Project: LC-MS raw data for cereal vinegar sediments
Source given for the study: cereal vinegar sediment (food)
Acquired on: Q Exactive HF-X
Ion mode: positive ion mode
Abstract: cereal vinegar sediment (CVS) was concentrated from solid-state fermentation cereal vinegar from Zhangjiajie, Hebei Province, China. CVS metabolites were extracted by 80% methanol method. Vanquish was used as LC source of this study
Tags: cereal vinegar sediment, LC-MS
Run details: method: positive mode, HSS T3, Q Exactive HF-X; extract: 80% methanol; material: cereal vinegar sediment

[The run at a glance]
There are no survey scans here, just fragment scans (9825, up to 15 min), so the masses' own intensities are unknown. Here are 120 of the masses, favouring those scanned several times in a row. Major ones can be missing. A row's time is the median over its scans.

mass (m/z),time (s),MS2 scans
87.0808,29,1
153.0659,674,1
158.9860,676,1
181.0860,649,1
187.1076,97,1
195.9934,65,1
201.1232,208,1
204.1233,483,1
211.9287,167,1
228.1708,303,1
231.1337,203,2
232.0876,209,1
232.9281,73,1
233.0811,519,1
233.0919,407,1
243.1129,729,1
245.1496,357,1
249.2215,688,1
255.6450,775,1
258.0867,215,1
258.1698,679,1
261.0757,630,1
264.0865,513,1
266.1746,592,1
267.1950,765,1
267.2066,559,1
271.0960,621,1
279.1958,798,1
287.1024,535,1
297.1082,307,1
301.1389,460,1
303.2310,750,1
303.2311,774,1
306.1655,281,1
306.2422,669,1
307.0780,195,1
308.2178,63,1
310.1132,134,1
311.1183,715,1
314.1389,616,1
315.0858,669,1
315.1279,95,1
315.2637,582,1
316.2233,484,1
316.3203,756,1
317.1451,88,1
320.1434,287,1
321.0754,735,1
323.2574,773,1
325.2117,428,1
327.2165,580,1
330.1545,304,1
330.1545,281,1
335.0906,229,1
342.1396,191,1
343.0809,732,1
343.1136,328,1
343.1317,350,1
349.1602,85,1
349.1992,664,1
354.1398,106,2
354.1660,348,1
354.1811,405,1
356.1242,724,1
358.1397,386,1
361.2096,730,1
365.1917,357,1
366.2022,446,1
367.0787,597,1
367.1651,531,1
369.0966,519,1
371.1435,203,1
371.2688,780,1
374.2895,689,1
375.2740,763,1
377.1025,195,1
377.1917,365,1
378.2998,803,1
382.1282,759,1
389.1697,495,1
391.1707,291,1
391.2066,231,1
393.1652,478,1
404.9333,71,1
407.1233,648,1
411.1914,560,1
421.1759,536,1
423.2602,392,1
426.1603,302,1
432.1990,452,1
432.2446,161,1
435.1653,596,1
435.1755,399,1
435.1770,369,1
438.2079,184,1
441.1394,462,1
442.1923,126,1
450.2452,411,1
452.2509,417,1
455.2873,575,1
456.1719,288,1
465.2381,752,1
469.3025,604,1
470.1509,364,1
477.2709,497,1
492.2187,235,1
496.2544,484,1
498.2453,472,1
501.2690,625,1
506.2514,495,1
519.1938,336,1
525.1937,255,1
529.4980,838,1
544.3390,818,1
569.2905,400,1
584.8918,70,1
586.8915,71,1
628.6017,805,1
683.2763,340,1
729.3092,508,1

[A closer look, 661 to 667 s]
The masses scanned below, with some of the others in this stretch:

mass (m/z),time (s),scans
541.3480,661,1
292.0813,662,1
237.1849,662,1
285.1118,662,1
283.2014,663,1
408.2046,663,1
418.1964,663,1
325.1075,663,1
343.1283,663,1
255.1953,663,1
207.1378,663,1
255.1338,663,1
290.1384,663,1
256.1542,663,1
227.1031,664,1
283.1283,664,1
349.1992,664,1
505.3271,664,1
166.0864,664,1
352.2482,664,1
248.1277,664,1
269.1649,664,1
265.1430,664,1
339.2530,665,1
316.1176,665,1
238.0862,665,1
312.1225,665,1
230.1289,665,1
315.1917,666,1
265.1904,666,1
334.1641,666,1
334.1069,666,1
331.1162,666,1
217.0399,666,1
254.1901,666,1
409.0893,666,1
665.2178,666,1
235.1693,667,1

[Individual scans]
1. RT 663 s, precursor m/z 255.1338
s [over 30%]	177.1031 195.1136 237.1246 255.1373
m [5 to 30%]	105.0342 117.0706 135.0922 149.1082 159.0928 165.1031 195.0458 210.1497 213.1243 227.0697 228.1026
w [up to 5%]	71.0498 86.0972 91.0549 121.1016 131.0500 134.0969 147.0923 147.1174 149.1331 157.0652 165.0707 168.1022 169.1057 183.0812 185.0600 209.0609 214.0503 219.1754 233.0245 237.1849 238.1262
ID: Ion C12H19N2O4+, likely [M+H]+ of C12H18N2O4; structure open.
Peaks: 71.0498: C4H7O+; 105.0342: C7H5O+; 117.0706: C9H9+; 121.1016: C9H13+; 135.0922: C8H11N2+; 147.0923: C9H11N2+; 147.1174: C11H15+; 149.1082: C9H13N2+; 149.1331: C11H17+; 159.0928: C10H11N2+; 165.1031: C9H13N2O+ (loss of C3H6O3); 177.1031: C10H13N2O+ (loss of C2H6O3); 195.1136: C10H15N2O2+ (loss of C2H4O2); 213.1243: C10H17N2O3+ (loss of C2H2O); 237.1246: C12H17N2O3+ (loss of H2O); 255.1373: C12H19N2O4+ (precursor)

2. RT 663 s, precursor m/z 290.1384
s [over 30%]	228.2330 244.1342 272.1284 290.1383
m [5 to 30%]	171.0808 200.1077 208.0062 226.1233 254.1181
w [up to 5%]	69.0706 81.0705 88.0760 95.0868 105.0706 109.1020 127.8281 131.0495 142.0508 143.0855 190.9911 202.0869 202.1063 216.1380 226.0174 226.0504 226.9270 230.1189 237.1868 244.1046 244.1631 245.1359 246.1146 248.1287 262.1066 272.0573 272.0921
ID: Ion C16H20NO4+, likely [M+H]+ of C16H19NO4; structure open.
Peaks: 171.0808: C12H11O+; 200.1077: C13H14NO+ (loss of C3H6O3); 226.1233: C15H16NO+ (loss of CH2O2 + H2O); 230.1189: C14H16NO2+ (loss of C2H4O2); 244.1342: C15H18NO2+ (loss of CH2O2); 246.1146: C14H16NO3+ (loss of C2H4O); 254.1181: C16H16NO2+ (loss of 2 H2O); 272.1284: C16H18NO3+ (loss of H2O); 290.1383: C16H20NO4+ (precursor)

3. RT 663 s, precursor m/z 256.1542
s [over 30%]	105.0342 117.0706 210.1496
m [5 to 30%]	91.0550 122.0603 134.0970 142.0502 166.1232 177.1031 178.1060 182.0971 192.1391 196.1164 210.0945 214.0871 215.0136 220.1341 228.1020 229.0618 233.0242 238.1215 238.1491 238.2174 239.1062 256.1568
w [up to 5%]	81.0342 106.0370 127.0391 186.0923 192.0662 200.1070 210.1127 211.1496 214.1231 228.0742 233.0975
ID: Ion C13H22NO4+, likely [M+H]+ of C13H21NO4; structure open.
Peaks: 81.0342: C5H5O+; 91.0550: C7H7+; 105.0342: C7H5O+; 117.0706: C9H9+; 122.0603: C7H8NO+; 134.0970: C9H12N+; 142.0502: C6H8NO3+; 166.1232: C10H16NO+ (loss of C3H6O3); 186.0923: C12H12NO+; 192.1391: C12H18NO+ (loss of CH2O2 + H2O); 210.1127: C11H16NO3+ (loss of C2H6O); 210.1496: C12H20NO2+ (loss of CH2O2); 220.1341: C13H18NO2+ (loss of 2 H2O); 238.1215: C13H18O4+•; 256.1568: C13H22NO4+ (precursor)

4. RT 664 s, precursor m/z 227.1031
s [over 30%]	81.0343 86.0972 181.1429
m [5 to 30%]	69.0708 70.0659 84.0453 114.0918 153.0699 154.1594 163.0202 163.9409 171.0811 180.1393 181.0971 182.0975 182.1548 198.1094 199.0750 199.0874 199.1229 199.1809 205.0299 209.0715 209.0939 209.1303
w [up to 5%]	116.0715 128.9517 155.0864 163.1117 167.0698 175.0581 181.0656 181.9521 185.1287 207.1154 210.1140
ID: Losses from the precursor: H2O to 209.0939. Small ions: 114.0918 C6H12NO+, 86.0972 C5H12N+, 84.0453 C4H6NO+, 81.0343 C5H5O+, 70.0659 C4H8N+, 69.0708 C5H9+. Often a marker: 86.0972 (leucine or isoleucine immonium), 70.0659 (proline immonium); isomers are possible. No confident formula. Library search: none.

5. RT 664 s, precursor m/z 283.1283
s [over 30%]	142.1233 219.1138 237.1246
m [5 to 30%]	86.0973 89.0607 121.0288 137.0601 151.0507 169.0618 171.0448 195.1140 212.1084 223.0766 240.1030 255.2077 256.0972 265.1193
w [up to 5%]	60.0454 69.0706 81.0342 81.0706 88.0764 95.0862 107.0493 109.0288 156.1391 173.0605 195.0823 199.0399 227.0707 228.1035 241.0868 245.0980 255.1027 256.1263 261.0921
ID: Losses from the precursor: CH2O2 to 237.1246, CH2O2 + H2O to 219.1138. Ranked ion formulas (unconfirmed): C13H19N2O5+ 0.88. The first would be C13H18N2O5 as [M+H]+. Assuming C13H19N2O5+: peaks explained: 265.1193 C13H17N2O4+, 237.1246 C12H17N2O3+, 219.1138 C12H15N2O2+, 195.1140 C10H15N2O2+, 171.0448 C11H7O2+, 169.0618 C7H9N2O3+, 151.0507 C7H7N2O2+, 142.1233 C8H16NO+, 137.0601 C8H9O2+, 121.0288 C7H5O2+, 95.0862 C7H11+, 89.0607 C4H9O2+, 86.0973 C5H12N+, 81.0706 C6H9+, 69.0706 C5H9+. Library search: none.

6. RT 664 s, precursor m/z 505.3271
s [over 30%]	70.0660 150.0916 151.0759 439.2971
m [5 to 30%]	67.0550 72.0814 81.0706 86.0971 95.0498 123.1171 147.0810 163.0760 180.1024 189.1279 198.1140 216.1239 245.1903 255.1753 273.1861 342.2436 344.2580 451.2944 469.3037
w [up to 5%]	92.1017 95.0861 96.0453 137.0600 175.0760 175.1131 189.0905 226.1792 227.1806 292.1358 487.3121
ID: Best ion formula, uncertain: C28H45N2O6+. Another ion of the same compound would help confirm this.
Peaks: 67.0550: C5H7+; 70.0660: C4H8N+; 72.0814: C4H10N+; 81.0706: C6H9+; 86.0971: C5H12N+; 95.0498: C6H7O+; 123.1171: C9H15+; 137.0600: C8H9O2+; 147.0810: C10H11O+; 150.0916: C9H12NO+; 151.0759: C9H11O2+; 163.0760: C10H11O2+; 175.0760: C11H11O2+; 175.1131: C12H15O+; 180.1024: C10H14NO2+; 189.1279: C13H17O+; 198.1140: C10H16NO3+; 216.1239: C10H18NO4+; 227.1806: C17H23+; 245.1903: C17H25O+; 255.1753: C18H23O+; 273.1861: C18H25O2+; 342.2436: C22H32NO2+; 439.2971: C27H39N2O3+

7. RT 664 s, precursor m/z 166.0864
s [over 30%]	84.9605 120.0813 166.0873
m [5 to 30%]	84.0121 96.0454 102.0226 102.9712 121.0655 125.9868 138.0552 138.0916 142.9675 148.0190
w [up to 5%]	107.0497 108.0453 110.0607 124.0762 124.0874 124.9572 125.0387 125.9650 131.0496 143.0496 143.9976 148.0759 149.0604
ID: The ion is C9H12NO2+.

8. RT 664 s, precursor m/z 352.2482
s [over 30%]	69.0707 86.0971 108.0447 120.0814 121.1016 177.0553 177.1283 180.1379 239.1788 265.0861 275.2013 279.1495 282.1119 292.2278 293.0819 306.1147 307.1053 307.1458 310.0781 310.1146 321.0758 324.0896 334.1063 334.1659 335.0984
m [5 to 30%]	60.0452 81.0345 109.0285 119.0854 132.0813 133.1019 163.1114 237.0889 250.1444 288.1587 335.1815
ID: Best ion formula, uncertain: C20H34NO4+.

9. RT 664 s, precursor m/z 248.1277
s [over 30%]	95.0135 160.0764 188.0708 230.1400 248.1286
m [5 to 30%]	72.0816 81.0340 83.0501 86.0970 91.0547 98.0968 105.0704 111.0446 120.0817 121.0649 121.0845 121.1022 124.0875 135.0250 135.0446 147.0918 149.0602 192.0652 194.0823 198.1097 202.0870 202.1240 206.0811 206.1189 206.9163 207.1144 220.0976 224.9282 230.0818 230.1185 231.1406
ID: Losses from the precursor: C2H4 to 220.0976, C2H6O to 202.0870. Small ions: 124.0875 C6H10N3+, 121.1022 C9H13+, 120.0817 C8H10N+, 111.0446 C6H7O2+, 105.0704 C8H9+, 98.0968 C6H12N+, 95.0135 C5H3O2+, 91.0547 C7H7+, 86.0970 C5H12N+, 83.0501 C5H7O+, 81.0340 C5H5O+, 72.0816 C4H10N+. Often a marker: 120.0817 (phenylalanine immonium); isomers are possible. No confident formula. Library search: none.

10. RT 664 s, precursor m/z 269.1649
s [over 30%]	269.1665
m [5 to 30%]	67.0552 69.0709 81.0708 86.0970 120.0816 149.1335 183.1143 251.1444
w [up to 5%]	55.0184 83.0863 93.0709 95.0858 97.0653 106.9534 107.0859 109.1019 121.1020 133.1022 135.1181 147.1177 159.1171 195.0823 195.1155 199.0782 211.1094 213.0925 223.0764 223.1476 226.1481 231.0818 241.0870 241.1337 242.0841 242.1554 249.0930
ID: Best ion formula, uncertain: C17H21N2O+.
Peaks: 55.0184: C3H3O+; 67.0552: C5H7+; 69.0709: C5H9+; 81.0708: C6H9+; 83.0863: C6H11+; 86.0970: C5H12N+; 93.0709: C7H9+; 95.0858: C7H11+; 97.0653: C6H9O+; 107.0859: C8H11+; 109.1019: C8H13+; 120.0816: C8H10N+; 121.1020: C9H13+; 133.1022: C10H13+; 135.1181: C10H15+; 147.1177: C11H15+; 149.1335: C11H17+; 159.1171: C12H15+; 195.0823: C14H11O+ (loss of C3H10N2); 226.1481: C15H18N2+•; 241.1337: C15H17N2O+ (loss of C2H4); 242.1554: C16H20NO+ (loss of HCN); 269.1665: C17H21N2O+ (precursor)

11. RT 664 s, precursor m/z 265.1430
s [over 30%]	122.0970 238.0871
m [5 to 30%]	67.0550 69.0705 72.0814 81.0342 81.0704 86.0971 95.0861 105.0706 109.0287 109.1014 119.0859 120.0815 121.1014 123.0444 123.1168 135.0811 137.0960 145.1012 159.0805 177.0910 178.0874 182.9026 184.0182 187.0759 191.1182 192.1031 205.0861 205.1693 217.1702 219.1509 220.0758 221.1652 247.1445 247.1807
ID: Best ion formula, uncertain: C15H21O4+.

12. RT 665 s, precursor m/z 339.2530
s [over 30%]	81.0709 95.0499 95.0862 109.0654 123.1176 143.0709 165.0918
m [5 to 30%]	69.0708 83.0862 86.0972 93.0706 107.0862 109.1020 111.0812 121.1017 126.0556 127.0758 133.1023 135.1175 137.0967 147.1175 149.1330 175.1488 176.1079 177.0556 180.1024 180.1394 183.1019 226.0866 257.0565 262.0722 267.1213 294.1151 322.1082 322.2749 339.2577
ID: Small ions: 149.1330 C11H17+, 147.1175 C11H15+, 143.0709 C7H11O3+, 137.0967 C9H13O+, 135.1175 C10H15+, 133.1023 C10H13+, 127.0758 C7H11O2+, 126.0556 C6H8NO2+, 123.1176 C9H15+, 121.1017 C9H13+, 111.0812 C7H11O+, 109.1020 C8H13+, 109.0654 C7H9O+, 107.0862 C8H11+, 95.0862 C7H11+, 95.0499 C6H7O+, 93.0706 C7H9+, 86.0972 C5H12N+, 83.0862 C6H11+, 69.0708 C5H9+. No confident formula. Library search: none.

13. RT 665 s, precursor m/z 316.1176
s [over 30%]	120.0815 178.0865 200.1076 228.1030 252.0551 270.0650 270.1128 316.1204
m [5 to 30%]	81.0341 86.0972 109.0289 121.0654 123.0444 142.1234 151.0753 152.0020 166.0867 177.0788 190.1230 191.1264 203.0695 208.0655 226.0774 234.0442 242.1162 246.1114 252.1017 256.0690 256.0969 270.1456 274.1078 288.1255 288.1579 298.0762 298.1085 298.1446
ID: Best ion formula, uncertain: C17H18NO5+.
Peaks: 81.0341: C5H5O+; 86.0972: C5H12N+; 109.0289: C6H5O2+; 120.0815: C8H10N+; 121.0654: C8H9O+; 123.0444: C7H7O2+; 151.0753: C9H11O2+; 166.0867: C9H12NO2+; 177.0788: C10H11NO2+•; 178.0865: C10H12NO2+; 200.1076: C13H14NO+; 228.1030: C14H14NO2+ (loss of C3H4O3); 270.1128: C16H16NO3+ (loss of CH2O2); 274.1078: C15H16NO4+ (loss of C2H2O); 288.1255: C16H18NO4+ (loss of CO); 298.1085: C17H16NO4+ (loss of H2O); 316.1204: C17H18NO5+ (precursor)

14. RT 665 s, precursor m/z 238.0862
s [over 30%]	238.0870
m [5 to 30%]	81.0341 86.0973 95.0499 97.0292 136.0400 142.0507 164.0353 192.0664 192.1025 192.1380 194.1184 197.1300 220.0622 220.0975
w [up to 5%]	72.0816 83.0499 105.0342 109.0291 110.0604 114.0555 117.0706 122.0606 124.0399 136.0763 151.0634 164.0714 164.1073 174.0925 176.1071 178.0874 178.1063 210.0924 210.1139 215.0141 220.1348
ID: Best ion formula, uncertain: C15H12NO2+. Possibly formed in the source.

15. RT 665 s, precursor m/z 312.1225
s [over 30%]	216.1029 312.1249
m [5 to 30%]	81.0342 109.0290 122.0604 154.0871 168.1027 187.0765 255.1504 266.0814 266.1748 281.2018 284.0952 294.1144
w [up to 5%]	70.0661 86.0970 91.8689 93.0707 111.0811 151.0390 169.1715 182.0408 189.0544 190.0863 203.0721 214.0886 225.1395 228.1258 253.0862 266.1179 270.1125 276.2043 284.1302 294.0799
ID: Best ion formula, uncertain: C18H18NO4+.
Peaks: 81.0342: C5H5O+; 109.0290: C6H5O2+; 122.0604: C7H8NO+; 154.0871: C8H12NO2+; 187.0765: C12H11O2+; 190.0863: C11H12NO2+; 216.1029: C13H14NO2+ (loss of C5H4O2); 266.0814: C16H12NO3+ (loss of C2H6O); 266.1179: C17H16NO2+ (loss of CH2O2); 284.1302: C17H18NO3+ (loss of CO); 294.1144: C18H16NO3+ (loss of H2O); 312.1249: C18H18NO4+ (precursor)

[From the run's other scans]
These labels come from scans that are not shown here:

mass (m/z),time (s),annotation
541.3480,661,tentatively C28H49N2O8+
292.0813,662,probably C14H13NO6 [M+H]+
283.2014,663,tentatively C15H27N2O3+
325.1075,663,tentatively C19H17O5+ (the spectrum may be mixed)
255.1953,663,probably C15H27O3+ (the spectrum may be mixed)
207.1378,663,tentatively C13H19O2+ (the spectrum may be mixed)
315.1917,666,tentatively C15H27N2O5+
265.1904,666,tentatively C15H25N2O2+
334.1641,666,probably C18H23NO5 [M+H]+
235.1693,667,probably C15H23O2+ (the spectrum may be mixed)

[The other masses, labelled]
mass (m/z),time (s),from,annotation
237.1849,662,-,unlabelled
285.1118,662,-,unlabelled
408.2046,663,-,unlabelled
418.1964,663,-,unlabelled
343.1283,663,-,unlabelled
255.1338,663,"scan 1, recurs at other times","probably C12H18N2O4 [M+H]+ (perhaps background, or a peak's tail)"
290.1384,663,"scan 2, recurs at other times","probably C16H19NO4 [M+H]+ (perhaps background, or a peak's tail)"
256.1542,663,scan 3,probably C13H21NO4 [M+H]+
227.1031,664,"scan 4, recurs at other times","unlabelled (perhaps background, or a peak's tail)"
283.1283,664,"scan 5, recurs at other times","unlabelled (perhaps background, or a peak's tail)"
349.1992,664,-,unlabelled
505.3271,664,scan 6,tentatively C28H45N2O6+
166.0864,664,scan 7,probably C9H12NO2+
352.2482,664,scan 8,tentatively C20H34NO4+
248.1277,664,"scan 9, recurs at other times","unlabelled (perhaps background, or a peak's tail)"
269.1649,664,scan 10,tentatively C17H21N2O+
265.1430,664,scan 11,tentatively C15H21O4+
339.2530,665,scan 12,unlabelled
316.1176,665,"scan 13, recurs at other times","tentatively C17H18NO5+ (perhaps background, or a peak's tail)"
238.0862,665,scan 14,tentatively C15H12NO2+
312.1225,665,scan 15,tentatively C18H18NO4+
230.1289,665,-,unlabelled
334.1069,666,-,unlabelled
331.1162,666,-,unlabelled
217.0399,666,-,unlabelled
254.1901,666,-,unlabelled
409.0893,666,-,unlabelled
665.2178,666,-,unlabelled